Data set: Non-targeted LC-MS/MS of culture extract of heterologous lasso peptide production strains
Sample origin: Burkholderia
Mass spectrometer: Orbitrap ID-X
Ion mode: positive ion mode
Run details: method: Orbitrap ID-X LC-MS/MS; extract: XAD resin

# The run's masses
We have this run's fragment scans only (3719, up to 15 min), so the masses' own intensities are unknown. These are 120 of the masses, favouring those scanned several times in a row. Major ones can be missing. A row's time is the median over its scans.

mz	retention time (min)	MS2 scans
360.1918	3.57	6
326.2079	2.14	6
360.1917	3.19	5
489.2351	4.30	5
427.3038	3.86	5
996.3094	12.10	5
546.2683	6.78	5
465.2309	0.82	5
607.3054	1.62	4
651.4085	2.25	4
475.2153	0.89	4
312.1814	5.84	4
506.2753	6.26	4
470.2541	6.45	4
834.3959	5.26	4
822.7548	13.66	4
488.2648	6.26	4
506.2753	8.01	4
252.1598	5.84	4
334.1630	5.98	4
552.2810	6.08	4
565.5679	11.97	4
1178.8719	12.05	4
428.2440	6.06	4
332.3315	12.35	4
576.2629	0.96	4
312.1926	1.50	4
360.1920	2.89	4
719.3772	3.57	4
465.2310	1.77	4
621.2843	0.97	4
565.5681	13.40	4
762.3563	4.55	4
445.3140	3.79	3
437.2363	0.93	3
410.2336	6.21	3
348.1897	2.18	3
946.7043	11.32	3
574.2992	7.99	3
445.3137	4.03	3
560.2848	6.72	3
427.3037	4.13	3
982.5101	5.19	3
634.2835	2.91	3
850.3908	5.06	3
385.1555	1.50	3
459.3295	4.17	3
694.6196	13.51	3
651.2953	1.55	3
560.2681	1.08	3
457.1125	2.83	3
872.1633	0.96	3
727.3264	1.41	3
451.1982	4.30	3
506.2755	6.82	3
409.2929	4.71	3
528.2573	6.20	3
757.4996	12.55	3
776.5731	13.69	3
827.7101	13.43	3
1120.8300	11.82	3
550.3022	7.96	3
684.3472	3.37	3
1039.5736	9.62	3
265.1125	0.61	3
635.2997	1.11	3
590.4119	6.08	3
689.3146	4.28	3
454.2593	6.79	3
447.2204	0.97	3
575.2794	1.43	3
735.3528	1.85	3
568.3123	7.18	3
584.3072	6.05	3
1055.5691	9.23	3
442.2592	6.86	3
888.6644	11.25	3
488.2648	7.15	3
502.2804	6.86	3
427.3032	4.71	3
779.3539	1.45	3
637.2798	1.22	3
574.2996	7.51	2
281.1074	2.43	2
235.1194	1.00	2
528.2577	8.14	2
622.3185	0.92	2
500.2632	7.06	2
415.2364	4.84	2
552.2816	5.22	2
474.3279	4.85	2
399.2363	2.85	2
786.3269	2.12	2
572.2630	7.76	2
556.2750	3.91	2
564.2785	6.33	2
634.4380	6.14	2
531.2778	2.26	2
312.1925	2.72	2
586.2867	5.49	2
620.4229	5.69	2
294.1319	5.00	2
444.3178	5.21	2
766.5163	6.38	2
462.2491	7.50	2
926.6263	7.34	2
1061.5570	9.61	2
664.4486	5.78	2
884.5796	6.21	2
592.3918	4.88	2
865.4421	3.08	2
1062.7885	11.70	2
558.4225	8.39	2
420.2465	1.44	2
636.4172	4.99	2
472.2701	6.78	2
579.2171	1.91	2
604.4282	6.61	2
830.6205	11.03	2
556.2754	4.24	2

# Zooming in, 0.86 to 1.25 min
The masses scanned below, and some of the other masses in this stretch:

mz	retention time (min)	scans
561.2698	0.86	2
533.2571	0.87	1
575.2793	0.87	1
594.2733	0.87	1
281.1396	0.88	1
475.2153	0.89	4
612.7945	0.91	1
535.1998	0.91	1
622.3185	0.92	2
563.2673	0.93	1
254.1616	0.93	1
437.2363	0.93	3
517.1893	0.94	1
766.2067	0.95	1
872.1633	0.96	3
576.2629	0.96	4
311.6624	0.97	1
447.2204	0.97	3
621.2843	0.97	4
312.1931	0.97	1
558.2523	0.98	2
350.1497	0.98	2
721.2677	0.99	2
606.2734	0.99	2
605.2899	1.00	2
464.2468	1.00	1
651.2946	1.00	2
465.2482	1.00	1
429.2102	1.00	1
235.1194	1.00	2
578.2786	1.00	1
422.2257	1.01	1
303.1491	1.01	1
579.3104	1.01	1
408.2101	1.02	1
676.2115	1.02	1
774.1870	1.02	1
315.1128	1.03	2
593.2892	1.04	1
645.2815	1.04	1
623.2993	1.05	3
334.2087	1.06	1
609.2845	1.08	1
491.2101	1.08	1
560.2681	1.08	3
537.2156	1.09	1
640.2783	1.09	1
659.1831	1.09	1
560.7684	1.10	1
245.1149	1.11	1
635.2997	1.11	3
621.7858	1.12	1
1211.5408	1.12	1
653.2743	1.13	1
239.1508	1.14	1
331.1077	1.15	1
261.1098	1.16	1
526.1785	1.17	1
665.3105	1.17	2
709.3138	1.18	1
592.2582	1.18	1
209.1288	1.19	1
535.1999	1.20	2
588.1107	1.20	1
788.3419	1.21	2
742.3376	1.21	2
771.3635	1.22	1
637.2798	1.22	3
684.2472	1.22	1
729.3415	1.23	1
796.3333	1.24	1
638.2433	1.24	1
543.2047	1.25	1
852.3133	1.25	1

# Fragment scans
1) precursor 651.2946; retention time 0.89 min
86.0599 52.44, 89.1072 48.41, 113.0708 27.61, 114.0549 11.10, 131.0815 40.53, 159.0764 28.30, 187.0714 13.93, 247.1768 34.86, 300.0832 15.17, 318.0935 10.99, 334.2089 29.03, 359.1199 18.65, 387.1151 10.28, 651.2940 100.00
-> [M+H]+ of C24H42N8O13; a weak lead is Malleobactin E, NCCCCNC(=O)C(CCCN(O)C=O)NC(=O)C(CO)NC(=O)C(NC(=O)C(CCCN(O)C=O)NC=O)C(O)C(=O)O or something close to it. Confidence 0.51.
Peak formulas, by exact mass:
  86.0599 C4H8NO+
  89.1072 C4H13N2+
  113.0708 C5H9N2O+
  114.0549 C5H8NO2+
  131.0815 C5H11N2O2+
  159.0764 C6H11N2O3+
  187.0714 C7H11N2O4+
  247.1768 C10H23N4O3+
  334.2089 C13H28N5O5+
  651.2940 C24H43N8O13+ (precursor)

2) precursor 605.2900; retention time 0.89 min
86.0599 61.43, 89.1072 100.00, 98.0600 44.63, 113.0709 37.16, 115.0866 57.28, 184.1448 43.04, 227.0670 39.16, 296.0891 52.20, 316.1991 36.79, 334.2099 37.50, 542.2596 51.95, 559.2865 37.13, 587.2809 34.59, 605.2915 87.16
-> Ion formula C23H41N8O11+; adduct and structure open. This ion alone may not settle the call. Confidence 0.94.
Peak formulas, by exact mass:
  86.0599 C4H8NO+
  89.1072 C4H13N2+
  98.0600 C5H8NO+
  113.0709 C5H9N2O+
  115.0866 C5H11N2O+
  184.1448 C9H18N3O+
  316.1991 C13H26N5O4+
  542.2596 C22H36N7O9+
  587.2809 C23H39N8O10+
  605.2915 C23H41N8O11+ (precursor)

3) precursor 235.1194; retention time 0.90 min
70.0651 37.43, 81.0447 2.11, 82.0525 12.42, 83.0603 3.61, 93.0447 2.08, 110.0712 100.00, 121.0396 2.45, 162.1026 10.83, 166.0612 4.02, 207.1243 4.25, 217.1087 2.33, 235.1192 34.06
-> [M+H]+ of Cyclo(his-pro) (C11H14N4O2); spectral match. O=C1NC(Cc2cnc[nH]2)C(=O)N2CCCC12.
Peak formulas, by exact mass:
  70.0651 C4H8N+
  81.0447 C4H5N2+
  83.0603 C4H7N2+
  93.0447 C5H5N2+
  110.0712 C5H8N3+
  121.0396 C6H5N2O+
  162.1026 C9H12N3+
  166.0612 C7H8N3O2+
  207.1243 C10H15N4O+
  217.1087 C11H13N4O+
  235.1192 C11H15N4O2+ (precursor)

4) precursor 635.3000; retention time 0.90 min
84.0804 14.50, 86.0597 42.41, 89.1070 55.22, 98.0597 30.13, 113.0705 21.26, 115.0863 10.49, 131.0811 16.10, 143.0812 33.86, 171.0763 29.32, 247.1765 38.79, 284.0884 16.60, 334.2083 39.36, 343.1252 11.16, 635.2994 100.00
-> C24H43N8O12+; most likely C24H42N8O12 as [M+H]+. No structure assigned. Confidence 0.92.
Peak formulas, by exact mass:
  84.0804 C5H10N+
  86.0597 C4H8NO+
  89.1070 C4H13N2+
  98.0597 C5H8NO+
  113.0705 C5H9N2O+
  115.0863 C5H11N2O+
  131.0811 C5H11N2O2+
  143.0812 C6H11N2O2+
  171.0763 C7H11N2O3+
  247.1765 C10H23N4O3+
  334.2083 C13H28N5O5+
  635.2994 C24H43N8O12+ (precursor)
Ranked candidates for C24H42N8O12 [M+H]+:
  NCCCCNC(=O)C(CCCN(O)C=O)NC(=O)C(CO)NC(=O)C(NC(=O)C(CCCNC=O)NC=O)C(O)C(=O)O (in silico) (0.16)
  other (0.84)

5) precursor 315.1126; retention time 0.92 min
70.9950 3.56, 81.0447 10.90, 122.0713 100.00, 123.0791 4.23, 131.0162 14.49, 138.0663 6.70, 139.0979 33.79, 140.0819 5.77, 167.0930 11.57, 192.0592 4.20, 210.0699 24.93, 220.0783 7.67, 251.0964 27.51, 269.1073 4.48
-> Tentative composition C12H19N4O4S+. Confidence 0.64.
Peak formulas, by exact mass:
  81.0447 C4H5N2+
  122.0713 C6H8N3+
  131.0162 C5H7O2S+
  138.0663 C6H8N3O+
  139.0979 C6H11N4+
  140.0819 C6H10N3O+
  167.0930 C7H11N4O+
  192.0592 C9H10N3S+
  210.0699 C9H12N3OS+
  251.0964 C11H15N4OS+
  269.1073 C11H17N4O2S+
Ranked candidates for C12H18N4O4S [M+H]+:
  CC(=C(CCO)S(=O)O)N(C=O)Cc1cnc(C)nc1N (0.12)
  other (0.88)

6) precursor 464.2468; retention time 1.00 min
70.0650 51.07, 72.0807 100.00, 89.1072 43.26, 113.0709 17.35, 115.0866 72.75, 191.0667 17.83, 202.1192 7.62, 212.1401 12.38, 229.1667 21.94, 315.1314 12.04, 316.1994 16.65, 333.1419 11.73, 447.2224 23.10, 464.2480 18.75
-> Small ions: 115.0866 C5H11N2O+, 113.0709 C5H9N2O+, 89.1072 C4H13N2+, 72.0807 C4H10N+, 70.0650 C4H8N+. Often a marker: 70.0650 (proline immonium); isomers are possible.

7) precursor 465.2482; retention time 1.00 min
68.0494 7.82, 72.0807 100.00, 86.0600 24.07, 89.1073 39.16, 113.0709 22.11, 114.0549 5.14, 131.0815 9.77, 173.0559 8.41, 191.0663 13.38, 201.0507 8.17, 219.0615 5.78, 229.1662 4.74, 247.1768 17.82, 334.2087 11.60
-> Small ions: 173.0559 C6H9N2O4+, 131.0815 C5H11N2O2+, 114.0549 C5H8NO2+, 113.0709 C5H9N2O+, 89.1073 C4H13N2+, 86.0600 C4H8NO+, 72.0807 C4H10N+, 68.0494 C4H6N+.

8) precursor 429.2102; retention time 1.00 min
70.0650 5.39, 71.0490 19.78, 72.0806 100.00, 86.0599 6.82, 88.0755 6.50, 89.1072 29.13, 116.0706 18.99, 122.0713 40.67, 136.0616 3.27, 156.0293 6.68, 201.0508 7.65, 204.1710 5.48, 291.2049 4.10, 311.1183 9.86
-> Small ions: 156.0293 C6H6NO4+, 122.0713 C6H8N3+, 116.0706 C5H10NO2+, 89.1072 C4H13N2+, 88.0755 C4H10NO+, 86.0599 C4H8NO+, 72.0806 C4H10N+, 71.0490 C4H7O+, 70.0650 C4H8N+. Candidate ion formulas, none certain: C17H29N6O7+ 0.28.

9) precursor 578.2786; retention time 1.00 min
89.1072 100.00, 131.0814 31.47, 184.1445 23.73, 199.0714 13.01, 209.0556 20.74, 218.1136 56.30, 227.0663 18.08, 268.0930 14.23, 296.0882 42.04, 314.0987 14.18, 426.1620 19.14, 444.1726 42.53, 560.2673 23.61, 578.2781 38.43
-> Tentative composition C22H40N7O11+. This ion alone may not settle the call. Confidence 0.75.
Peak formulas, by exact mass:
  89.1072 C4H13N2+
  131.0814 C5H11N2O2+
  184.1445 C9H18N3O+
  199.0714 C8H11N2O4+
  209.0556 C9H9N2O4+
  218.1136 C8H16N3O4+
  227.0663 C9H11N2O5+
  268.0930 C11H14N3O5+
  426.1620 C19H26N2O9+•
  444.1726 C17H26N5O9+
  560.2673 C22H38N7O10+
  578.2781 C22H40N7O11+ (precursor)

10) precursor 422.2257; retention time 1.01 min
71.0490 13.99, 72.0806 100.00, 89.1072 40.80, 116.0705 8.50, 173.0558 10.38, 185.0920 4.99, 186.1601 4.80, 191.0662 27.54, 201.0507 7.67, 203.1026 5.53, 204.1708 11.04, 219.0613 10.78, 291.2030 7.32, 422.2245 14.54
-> C16H32N5O8+; most likely C16H31N5O8 as [M+H]+. No structure assigned. Confidence 0.84.
Peak formulas, by exact mass:
  71.0490 C4H7O+
  72.0806 C4H10N+
  89.1072 C4H13N2+
  116.0705 C5H10NO2+
  173.0558 C6H9N2O4+
  185.0920 C8H13N2O3+
  186.1601 C9H20N3O+
  191.0662 C6H11N2O5+
  201.0507 C7H9N2O5+
  203.1026 C8H15N2O4+
  204.1708 C9H22N3O2+
  219.0613 C7H11N2O6+
  291.2030 C12H27N4O4+
  422.2245 C16H32N5O8+ (precursor)

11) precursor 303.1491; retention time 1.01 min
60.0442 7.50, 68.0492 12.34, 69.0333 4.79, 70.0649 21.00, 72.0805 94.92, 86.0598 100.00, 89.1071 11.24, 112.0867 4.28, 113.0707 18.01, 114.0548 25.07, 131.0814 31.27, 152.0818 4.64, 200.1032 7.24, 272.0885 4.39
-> Tentative composition C12H23N4O3S+. Confidence 0.56.
Peak formulas, by exact mass:
  60.0442 C2H6NO+
  68.0492 C4H6N+
  69.0333 C4H5O+
  70.0649 C4H8N+
  72.0805 C4H10N+
  86.0598 C4H8NO+
  89.1071 C4H13N2+
  112.0867 C5H10N3+
  113.0707 C5H9N2O+
  114.0548 C5H8NO2+
  131.0814 C5H11N2O2+
  152.0818 C7H10N3O+
  200.1032 C8H14N3O3+

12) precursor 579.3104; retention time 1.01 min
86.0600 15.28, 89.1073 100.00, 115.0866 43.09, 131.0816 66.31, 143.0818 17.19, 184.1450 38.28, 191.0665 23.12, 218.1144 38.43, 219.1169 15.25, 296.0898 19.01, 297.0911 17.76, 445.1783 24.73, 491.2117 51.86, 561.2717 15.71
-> Small ions: 143.0818 C6H11N2O2+, 131.0816 C5H11N2O2+, 115.0866 C5H11N2O+, 89.1073 C4H13N2+, 86.0600 C4H8NO+.

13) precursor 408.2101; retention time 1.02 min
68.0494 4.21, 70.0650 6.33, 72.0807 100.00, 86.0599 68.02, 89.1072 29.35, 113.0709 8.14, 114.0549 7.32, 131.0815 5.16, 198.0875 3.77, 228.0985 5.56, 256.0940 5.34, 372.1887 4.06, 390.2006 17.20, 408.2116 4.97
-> Small ions: 131.0815 C5H11N2O2+, 114.0549 C5H8NO2+, 113.0709 C5H9N2O+, 89.1072 C4H13N2+, 86.0599 C4H8NO+, 72.0807 C4H10N+, 70.0650 C4H8N+. Candidate ion formulas, none certain: C15H30N5O8+ 0.31; C18H31N3NaO6+ 0.14.

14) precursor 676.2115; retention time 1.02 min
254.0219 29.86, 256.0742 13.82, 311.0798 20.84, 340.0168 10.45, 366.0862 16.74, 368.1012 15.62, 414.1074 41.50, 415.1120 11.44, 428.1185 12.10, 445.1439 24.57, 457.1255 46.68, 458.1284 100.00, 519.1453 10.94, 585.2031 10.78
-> Candidate ion formulas, none certain: C29H42NO13S2+ 0.16.

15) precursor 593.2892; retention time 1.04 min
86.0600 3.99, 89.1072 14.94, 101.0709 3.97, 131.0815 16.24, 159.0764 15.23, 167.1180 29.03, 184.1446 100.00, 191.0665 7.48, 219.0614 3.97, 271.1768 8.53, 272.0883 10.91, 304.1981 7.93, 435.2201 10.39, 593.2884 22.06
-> Tentative composition C22H41N8O11+. Confidence 0.76.
Peak formulas, by exact mass:
  89.1072 C4H13N2+
  131.0815 C5H11N2O2+
  159.0764 C6H11N2O3+
  167.1180 C9H15N2O+
  184.1446 C9H18N3O+
  191.0665 C6H11N2O5+
  271.1768 C12H23N4O3+
  304.1981 C12H26N5O4+
  435.2201 C16H31N6O8+
  593.2884 C22H41N8O11+ (precursor)

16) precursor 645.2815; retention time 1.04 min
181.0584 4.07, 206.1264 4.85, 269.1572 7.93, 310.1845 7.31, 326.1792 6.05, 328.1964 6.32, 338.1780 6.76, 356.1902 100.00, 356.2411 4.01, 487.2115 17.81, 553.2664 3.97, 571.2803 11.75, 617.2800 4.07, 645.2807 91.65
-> C23H42N8NaO12+; most likely C23H42N8O12 as [M+Na]+. No structure assigned. Confidence 0.92. Likely class: Carboxylic acids and derivatives. This ion alone may not settle the call.
Peak formulas, by exact mass:
  206.1264 C9H17N3NaO+
  269.1572 C7H21N6O5+
  338.1780 C10H24N7O6+
  571.2803 C21H40N8NaO9+
  645.2807 C23H42N8NaO12+ (precursor)

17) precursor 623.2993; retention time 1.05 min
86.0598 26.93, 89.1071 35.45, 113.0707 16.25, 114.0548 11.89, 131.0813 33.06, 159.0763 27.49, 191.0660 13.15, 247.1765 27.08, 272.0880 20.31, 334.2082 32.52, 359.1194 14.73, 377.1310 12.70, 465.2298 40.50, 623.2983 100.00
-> C23H43N8O12+; most likely C23H42N8O12 as [M+H]+. No structure assigned. Confidence 0.99. Likely class: Carboxylic acids and derivatives.
Peak formulas, by exact mass:
  86.0598 C4H8NO+
  89.1071 C4H13N2+
  113.0707 C5H9N2O+
  114.0548 C5H8NO2+
  131.0813 C5H11N2O2+
  159.0763 C6H11N2O3+
  191.0660 C6H11N2O5+
  247.1765 C10H23N4O3+
  272.0880 C10H14N3O6+
  334.2082 C13H28N5O5+
  377.1310 C13H21N4O9+
  465.2298 C17H33N6O9+
  623.2983 C23H43N8O12+ (precursor)
Ranked candidates for C23H42N8O12 [M+H]+:
  Malleobactin X, NCCCCNC(=O)C(CCCN(O)C=O)NC(=O)C(CO)NC(=O)C(NC(=O)C(N)CCCN(O)C=O)C(O)C(=O)O (0.18)
  Malleobactin B, NCCCCNC(=O)C(CCCN(O)C=O)NC(=O)C(CO)NC(=O)C(NC(=O)C(CCCNO)NC=O)C(O)C(=O)O (0.15)
  other (0.67)

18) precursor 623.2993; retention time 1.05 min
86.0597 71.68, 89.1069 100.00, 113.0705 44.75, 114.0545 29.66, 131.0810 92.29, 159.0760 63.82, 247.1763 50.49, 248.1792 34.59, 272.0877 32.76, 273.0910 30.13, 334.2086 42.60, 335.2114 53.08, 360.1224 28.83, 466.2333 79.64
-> [M+H]+ of C23H42N8O12; a weak lead is Malleobactin B, NCCCCNC(=O)C(CCCN(O)C=O)NC(=O)C(CO)NC(=O)C(NC(=O)C(CCCNO)NC=O)C(O)C(=O)O or something close to it. Confidence 0.50.
Peak formulas, by exact mass:
  86.0597 C4H8NO+
  89.1069 C4H13N2+
  113.0705 C5H9N2O+
  114.0545 C5H8NO2+
  131.0810 C5H11N2O2+
  159.0760 C6H11N2O3+
  247.1763 C10H23N4O3+
  272.0877 C10H14N3O6+
  334.2086 C13H28N5O5+

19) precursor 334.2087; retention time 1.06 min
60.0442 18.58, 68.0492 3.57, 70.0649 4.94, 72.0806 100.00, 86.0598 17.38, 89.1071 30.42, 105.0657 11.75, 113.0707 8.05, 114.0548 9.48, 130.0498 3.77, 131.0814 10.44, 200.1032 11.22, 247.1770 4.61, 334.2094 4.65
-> Small ions: 131.0814 C5H11N2O2+, 114.0548 C5H8NO2+, 113.0707 C5H9N2O+, 105.0657 C3H9N2O2+, 89.1071 C4H13N2+, 86.0598 C4H8NO+, 72.0806 C4H10N+, 60.0442 C2H6NO+.

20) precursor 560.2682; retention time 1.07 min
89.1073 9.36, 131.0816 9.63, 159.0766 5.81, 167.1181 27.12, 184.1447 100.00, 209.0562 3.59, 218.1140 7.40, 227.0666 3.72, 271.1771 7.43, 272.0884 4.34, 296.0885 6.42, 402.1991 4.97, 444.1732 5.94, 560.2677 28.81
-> Tentative composition C22H38N7O10+. Confidence 0.79.
Peak formulas, by exact mass:
  89.1073 C4H13N2+
  131.0816 C5H11N2O2+
  159.0766 C6H11N2O3+
  167.1181 C9H15N2O+
  184.1447 C9H18N3O+
  271.1771 C12H23N4O3+
  402.1991 C16H28N5O7+
  444.1732 C17H26N5O9+
  560.2677 C22H38N7O10+ (precursor)

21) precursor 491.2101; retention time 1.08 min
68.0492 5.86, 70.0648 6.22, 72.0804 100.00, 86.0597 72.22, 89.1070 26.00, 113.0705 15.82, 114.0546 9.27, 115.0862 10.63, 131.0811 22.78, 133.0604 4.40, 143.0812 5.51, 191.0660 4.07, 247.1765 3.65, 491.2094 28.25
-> Small ions: 143.0812 C6H11N2O2+, 131.0811 C5H11N2O2+, 115.0862 C5H11N2O+, 114.0546 C5H8NO2+, 113.0705 C5H9N2O+, 89.1070 C4H13N2+, 86.0597 C4H8NO+, 72.0804 C4H10N+, 70.0648 C4H8N+, 68.0492 C4H6N+. Candidate ion formulas, none certain: C18H31N6O10+ 0.36.

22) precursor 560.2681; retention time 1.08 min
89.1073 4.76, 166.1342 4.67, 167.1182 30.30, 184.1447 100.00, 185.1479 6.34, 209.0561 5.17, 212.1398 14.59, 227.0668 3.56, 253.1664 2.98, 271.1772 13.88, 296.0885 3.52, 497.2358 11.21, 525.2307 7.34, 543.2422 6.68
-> Tentative composition C22H38N7O10+. This scan alone may not settle the call. Confidence 0.77.
Peak formulas, by exact mass:
  89.1073 C4H13N2+
  166.1342 C9H16N3+
  167.1182 C9H15N2O+
  184.1447 C9H18N3O+
  209.0561 C9H9N2O4+
  212.1398 C10H18N3O2+
  271.1772 C12H23N4O3+
  497.2358 C21H33N6O8+
  525.2307 C22H33N6O9+
  543.2422 C22H35N6O10+

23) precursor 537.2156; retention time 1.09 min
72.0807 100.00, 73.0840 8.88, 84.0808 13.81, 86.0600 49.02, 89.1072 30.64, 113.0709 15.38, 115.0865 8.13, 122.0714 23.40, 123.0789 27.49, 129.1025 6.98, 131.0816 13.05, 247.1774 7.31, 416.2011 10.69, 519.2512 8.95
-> Small ions: 131.0816 C5H11N2O2+, 129.1025 C6H13N2O+, 122.0714 C6H8N3+, 115.0865 C5H11N2O+, 113.0709 C5H9N2O+, 89.1072 C4H13N2+, 86.0600 C4H8NO+, 84.0808 C5H10N+, 72.0807 C4H10N+.

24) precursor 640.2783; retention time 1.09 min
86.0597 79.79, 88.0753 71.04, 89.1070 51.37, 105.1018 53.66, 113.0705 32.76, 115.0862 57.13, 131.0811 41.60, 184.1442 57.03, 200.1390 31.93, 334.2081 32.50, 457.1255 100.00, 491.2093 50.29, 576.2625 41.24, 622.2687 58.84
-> C23H42N7O14+; most likely C23H41N7O14 as [M+H]+. No structure assigned. Confidence 0.76.
Peak formulas, by exact mass:
  86.0597 C4H8NO+
  88.0753 C4H10NO+
  89.1070 C4H13N2+
  105.1018 C4H13N2O+
  113.0705 C5H9N2O+
  115.0862 C5H11N2O+
  131.0811 C5H11N2O2+
  184.1442 C9H18N3O+
  200.1390 C9H18N3O2+
  334.2081 C13H28N5O5+
  576.2625 C22H38N7O11+
  622.2687 C23H40N7O13+

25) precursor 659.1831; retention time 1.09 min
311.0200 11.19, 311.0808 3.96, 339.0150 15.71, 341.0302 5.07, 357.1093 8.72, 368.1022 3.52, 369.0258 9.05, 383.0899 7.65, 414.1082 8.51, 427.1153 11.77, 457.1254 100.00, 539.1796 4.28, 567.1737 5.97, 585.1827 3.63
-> C28H26F3N8O8+ fits the precursor's mass; [M+H]+ of C28H25F3N8O8. Structure not assigned.

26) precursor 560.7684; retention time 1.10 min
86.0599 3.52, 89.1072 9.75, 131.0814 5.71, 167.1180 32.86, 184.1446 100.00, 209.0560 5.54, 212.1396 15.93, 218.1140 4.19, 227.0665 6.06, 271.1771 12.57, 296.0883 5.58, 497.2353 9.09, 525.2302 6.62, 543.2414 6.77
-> Small ions: 167.1180 C9H15N2O+, 131.0814 C5H11N2O2+, 89.1072 C4H13N2+.

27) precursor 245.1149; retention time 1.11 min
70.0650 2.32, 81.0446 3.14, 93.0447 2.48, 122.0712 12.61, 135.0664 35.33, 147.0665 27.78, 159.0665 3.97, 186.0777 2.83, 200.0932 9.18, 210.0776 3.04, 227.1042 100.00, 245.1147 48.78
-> C11H13N6O+; most likely C11H12N6O as [M+H]+. No structure assigned. Confidence 0.77.
Peak formulas, by exact mass:
  122.0712 C6H8N3+
  135.0664 C6H7N4+
  147.0665 C7H7N4+
  200.0932 C10H10N5+
  227.1042 C11H11N6+
  245.1147 C11H13N6O+ (precursor)

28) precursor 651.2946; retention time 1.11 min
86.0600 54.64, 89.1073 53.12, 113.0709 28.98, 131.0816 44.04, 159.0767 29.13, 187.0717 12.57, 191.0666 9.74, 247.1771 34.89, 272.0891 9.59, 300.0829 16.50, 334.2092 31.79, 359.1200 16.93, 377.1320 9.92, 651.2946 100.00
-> [M+H]+ of C24H42N8O13; a weak lead is Malleobactin E, NCCCCNC(=O)C(CCCN(O)C=O)NC(=O)C(CO)NC(=O)C(NC(=O)C(CCCN(O)C=O)NC=O)C(O)C(=O)O or something close to it. Confidence 0.51.
Peak formulas, by exact mass:
  86.0600 C4H8NO+
  89.1073 C4H13N2+
  113.0709 C5H9N2O+
  131.0816 C5H11N2O2+
  159.0767 C6H11N2O3+
  187.0717 C7H11N2O4+
  191.0666 C6H11N2O5+
  247.1771 C10H23N4O3+
  272.0891 C11H10N7O2+
  334.2092 C13H28N5O5+
  651.2946 C24H43N8O13+ (precursor)

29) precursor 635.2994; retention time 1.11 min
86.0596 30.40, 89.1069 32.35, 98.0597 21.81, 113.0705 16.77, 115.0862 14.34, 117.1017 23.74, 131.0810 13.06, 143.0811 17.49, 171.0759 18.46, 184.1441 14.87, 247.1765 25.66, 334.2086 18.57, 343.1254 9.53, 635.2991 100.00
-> C24H43N8O12+; most likely C24H42N8O12 as [M+H]+. No structure assigned. Confidence 0.90.
Peak formulas, by exact mass:
  86.0596 C4H8NO+
  89.1069 C4H13N2+
  98.0597 C5H8NO+
  113.0705 C5H9N2O+
  115.0862 C5H11N2O+
  117.1017 C5H13N2O+
  131.0810 C5H11N2O2+
  143.0811 C6H11N2O2+
  171.0759 C7H11N2O3+
  184.1441 C9H18N3O+
  247.1765 C10H23N4O3+
  334.2086 C13H28N5O5+
  635.2991 C24H43N8O12+ (precursor)
Ranked candidates for C24H42N8O12 [M+H]+:
  NCCCCNC(=O)C(CCCN(O)C=O)NC(=O)C(CO)NC(=O)C(NC(=O)C(CCCNC=O)NC=O)C(O)C(=O)O (in silico) (0.16)
  other (0.84)

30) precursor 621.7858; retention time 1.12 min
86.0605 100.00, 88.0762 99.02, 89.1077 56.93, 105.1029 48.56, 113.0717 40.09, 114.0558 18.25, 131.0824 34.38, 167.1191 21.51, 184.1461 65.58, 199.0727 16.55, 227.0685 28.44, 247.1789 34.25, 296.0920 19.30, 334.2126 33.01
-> Small ions: 105.1029 C4H13N2O+, 89.1077 C4H13N2+, 88.0762 C4H10NO+, 86.0605 C4H8NO+.

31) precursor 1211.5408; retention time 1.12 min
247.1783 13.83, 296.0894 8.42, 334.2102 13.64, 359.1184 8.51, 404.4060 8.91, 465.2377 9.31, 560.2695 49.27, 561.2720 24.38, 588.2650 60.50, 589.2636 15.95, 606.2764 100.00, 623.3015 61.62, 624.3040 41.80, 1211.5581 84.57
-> Tentative composition C46H79N14O24+. This ion alone may not settle the call. Some main peaks are unassigned, so the spectrum may be mixed.

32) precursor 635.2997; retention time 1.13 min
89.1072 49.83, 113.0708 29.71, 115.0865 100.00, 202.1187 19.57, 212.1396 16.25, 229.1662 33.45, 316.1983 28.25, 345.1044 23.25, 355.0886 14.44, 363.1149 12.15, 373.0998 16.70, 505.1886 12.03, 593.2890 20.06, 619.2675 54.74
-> C24H43N8O12+; most likely C24H42N8O12 as [M+H]+. No structure assigned. This scan alone may not settle the call. Confidence 0.85.
Peak formulas, by exact mass:
  89.1072 C4H13N2+
  113.0708 C5H9N2O+
  115.0865 C5H11N2O+
  202.1187 C8H16N3O3+
  212.1396 C10H18N3O2+
  229.1662 C10H21N4O2+
  316.1983 C13H26N5O4+
  363.1149 C12H19N4O9+
  373.0998 C13H17N4O9+
  505.1886 C18H29N6O11+
  593.2890 C22H41N8O11+
  619.2675 C23H39N8O12+
Ranked candidates for C24H42N8O12 [M+H]+:
  NCCCCNC(=O)C(CCCN(O)C=O)NC(=O)C(CO)NC(=O)C(NC(=O)C(CCCNC=O)NC=O)C(O)C(=O)O (in silico) (0.13)
  other (0.87)

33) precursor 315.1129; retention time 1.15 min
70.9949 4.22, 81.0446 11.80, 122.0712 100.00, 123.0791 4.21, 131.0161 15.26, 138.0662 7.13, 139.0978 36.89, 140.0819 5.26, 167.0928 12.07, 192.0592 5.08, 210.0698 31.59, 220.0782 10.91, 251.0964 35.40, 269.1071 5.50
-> Tentative composition C12H19N4O4S+. Confidence 0.64.
Peak formulas, by exact mass:
  70.9949 C3H3S+
  81.0446 C4H5N2+
  122.0712 C6H8N3+
  131.0161 C5H7O2S+
  138.0662 C6H8N3O+
  139.0978 C6H11N4+
  140.0819 C6H10N3O+
  167.0928 C7H11N4O+
  192.0592 C9H10N3S+
  210.0698 C9H12N3OS+
  220.0782 C10H12N4S+•
  251.0964 C11H15N4OS+
  269.1071 C11H17N4O2S+
Ranked candidates for C12H18N4O4S [M+H]+:
  CC(=C(CCO)S(=O)O)N(C=O)Cc1cnc(C)nc1N (0.12)
  other (0.88)

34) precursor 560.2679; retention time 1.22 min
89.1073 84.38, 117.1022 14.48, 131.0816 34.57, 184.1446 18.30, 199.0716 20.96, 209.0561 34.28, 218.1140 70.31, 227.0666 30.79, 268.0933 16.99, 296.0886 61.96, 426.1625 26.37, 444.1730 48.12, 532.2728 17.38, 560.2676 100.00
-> Tentative composition C22H38N7O10+. This scan alone may not settle the call. Confidence 0.76.
Peak formulas, by exact mass:
  89.1073 C4H13N2+
  117.1022 C5H13N2O+
  131.0816 C5H11N2O2+
  184.1446 C9H18N3O+
  199.0716 C8H11N2O4+
  209.0561 C9H9N2O4+
  227.0666 C9H11N2O5+
  426.1625 C17H24N5O8+
  444.1730 C17H26N5O9+
  532.2728 C21H38N7O9+
  560.2676 C22H38N7O10+ (precursor)

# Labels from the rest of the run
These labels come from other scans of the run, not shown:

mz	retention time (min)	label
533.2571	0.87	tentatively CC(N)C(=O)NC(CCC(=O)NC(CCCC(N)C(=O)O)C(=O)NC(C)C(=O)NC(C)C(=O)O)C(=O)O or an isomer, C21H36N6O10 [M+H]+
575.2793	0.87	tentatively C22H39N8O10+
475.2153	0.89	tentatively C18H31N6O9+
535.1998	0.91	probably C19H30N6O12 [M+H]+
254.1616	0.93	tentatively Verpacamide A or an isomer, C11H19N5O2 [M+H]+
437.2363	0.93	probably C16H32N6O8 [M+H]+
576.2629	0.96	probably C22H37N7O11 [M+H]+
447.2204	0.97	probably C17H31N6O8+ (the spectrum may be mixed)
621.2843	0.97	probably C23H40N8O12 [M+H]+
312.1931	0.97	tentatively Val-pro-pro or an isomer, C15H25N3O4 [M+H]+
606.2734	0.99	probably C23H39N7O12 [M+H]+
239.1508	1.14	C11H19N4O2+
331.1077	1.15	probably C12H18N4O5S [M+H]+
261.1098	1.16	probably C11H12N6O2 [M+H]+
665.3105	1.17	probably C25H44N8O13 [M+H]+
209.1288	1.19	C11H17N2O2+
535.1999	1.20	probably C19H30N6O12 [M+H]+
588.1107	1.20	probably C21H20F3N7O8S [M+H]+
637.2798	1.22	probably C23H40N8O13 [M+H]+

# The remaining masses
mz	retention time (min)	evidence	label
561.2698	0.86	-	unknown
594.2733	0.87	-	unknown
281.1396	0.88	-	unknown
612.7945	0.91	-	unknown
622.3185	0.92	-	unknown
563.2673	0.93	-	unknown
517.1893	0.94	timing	probably [M+H-H2O]+ of the molecule that gives 535.1998 (C19H30N6O12)
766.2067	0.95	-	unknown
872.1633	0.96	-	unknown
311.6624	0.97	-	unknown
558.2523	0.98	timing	probably [M+H-H2O]+ of the molecule that gives 576.2629 (C22H37N7O11)
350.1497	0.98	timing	probably [M+K]+ of the molecule that gives 312.1931 (tentatively Val-pro-pro or an isomer)
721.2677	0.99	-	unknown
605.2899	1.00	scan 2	probably C23H41N8O11+
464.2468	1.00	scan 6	unknown
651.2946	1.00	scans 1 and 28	tentatively Malleobactin E or an isomer, C24H42N8O13 [M+H]+
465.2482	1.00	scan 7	unknown
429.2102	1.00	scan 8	unknown
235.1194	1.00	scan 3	putatively Cyclo(his-pro), C11H14N4O2 [M+H]+
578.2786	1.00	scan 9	tentatively C22H40N7O11+
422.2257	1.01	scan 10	probably C16H31N5O8 [M+H]+
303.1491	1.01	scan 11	tentatively C12H23N4O3S+
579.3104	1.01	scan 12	unknown
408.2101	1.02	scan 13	unknown
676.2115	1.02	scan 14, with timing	probably [M+NH4]+ of the molecule that gives 659.1831 (C28H25F3N8O8)
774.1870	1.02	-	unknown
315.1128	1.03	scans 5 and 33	tentatively C12H19N4O4S+
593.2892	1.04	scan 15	tentatively C22H41N8O11+
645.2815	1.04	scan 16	probably C23H42N8O12 [M+Na]+
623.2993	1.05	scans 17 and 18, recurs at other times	tentatively Malleobactin B or an isomer, C23H42N8O12 [M+H]+ (perhaps background, or a peak's tail)
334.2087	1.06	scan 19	unknown
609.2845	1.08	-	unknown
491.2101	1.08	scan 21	unknown
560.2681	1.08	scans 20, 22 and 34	tentatively C22H38N7O10+
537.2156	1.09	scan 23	unknown
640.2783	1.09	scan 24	probably C23H41N7O14 [M+H]+
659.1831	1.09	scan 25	probably C28H25F3N8O8 [M+H]+
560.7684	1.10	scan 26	unknown
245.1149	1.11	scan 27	probably C11H12N6O [M+H]+
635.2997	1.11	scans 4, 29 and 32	probably C24H42N8O12 [M+H]+
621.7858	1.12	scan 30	unknown
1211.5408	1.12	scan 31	tentatively C46H79N14O24+ (the spectrum may be mixed)
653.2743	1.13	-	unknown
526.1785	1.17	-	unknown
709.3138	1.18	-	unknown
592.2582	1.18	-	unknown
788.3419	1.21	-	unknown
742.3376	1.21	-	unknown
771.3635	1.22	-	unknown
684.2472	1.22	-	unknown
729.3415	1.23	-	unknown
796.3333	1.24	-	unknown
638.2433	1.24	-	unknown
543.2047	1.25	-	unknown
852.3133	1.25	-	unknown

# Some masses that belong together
- At 0.91 min, 2 masses probably come from one molecule, C19H30N6O12: 535.1998 [M+H]+ and 517.1893 [M+H-H2O]+.
- At 0.96 min, 2 masses probably come from one molecule, C22H37N7O11: 576.2629 [M+H]+ and 558.2523 [M+H-H2O]+.
- At 0.97 min, 2 masses probably come from one molecule, tentatively Val-pro-pro or an isomer (C15H25N3O4): 312.1931 [M+H]+ and 350.1497 [M+K]+.
- At 1.09 min, 2 masses probably come from one molecule, C28H25F3N8O8: 659.1831 [M+H]+ and 676.2115 [M+NH4]+.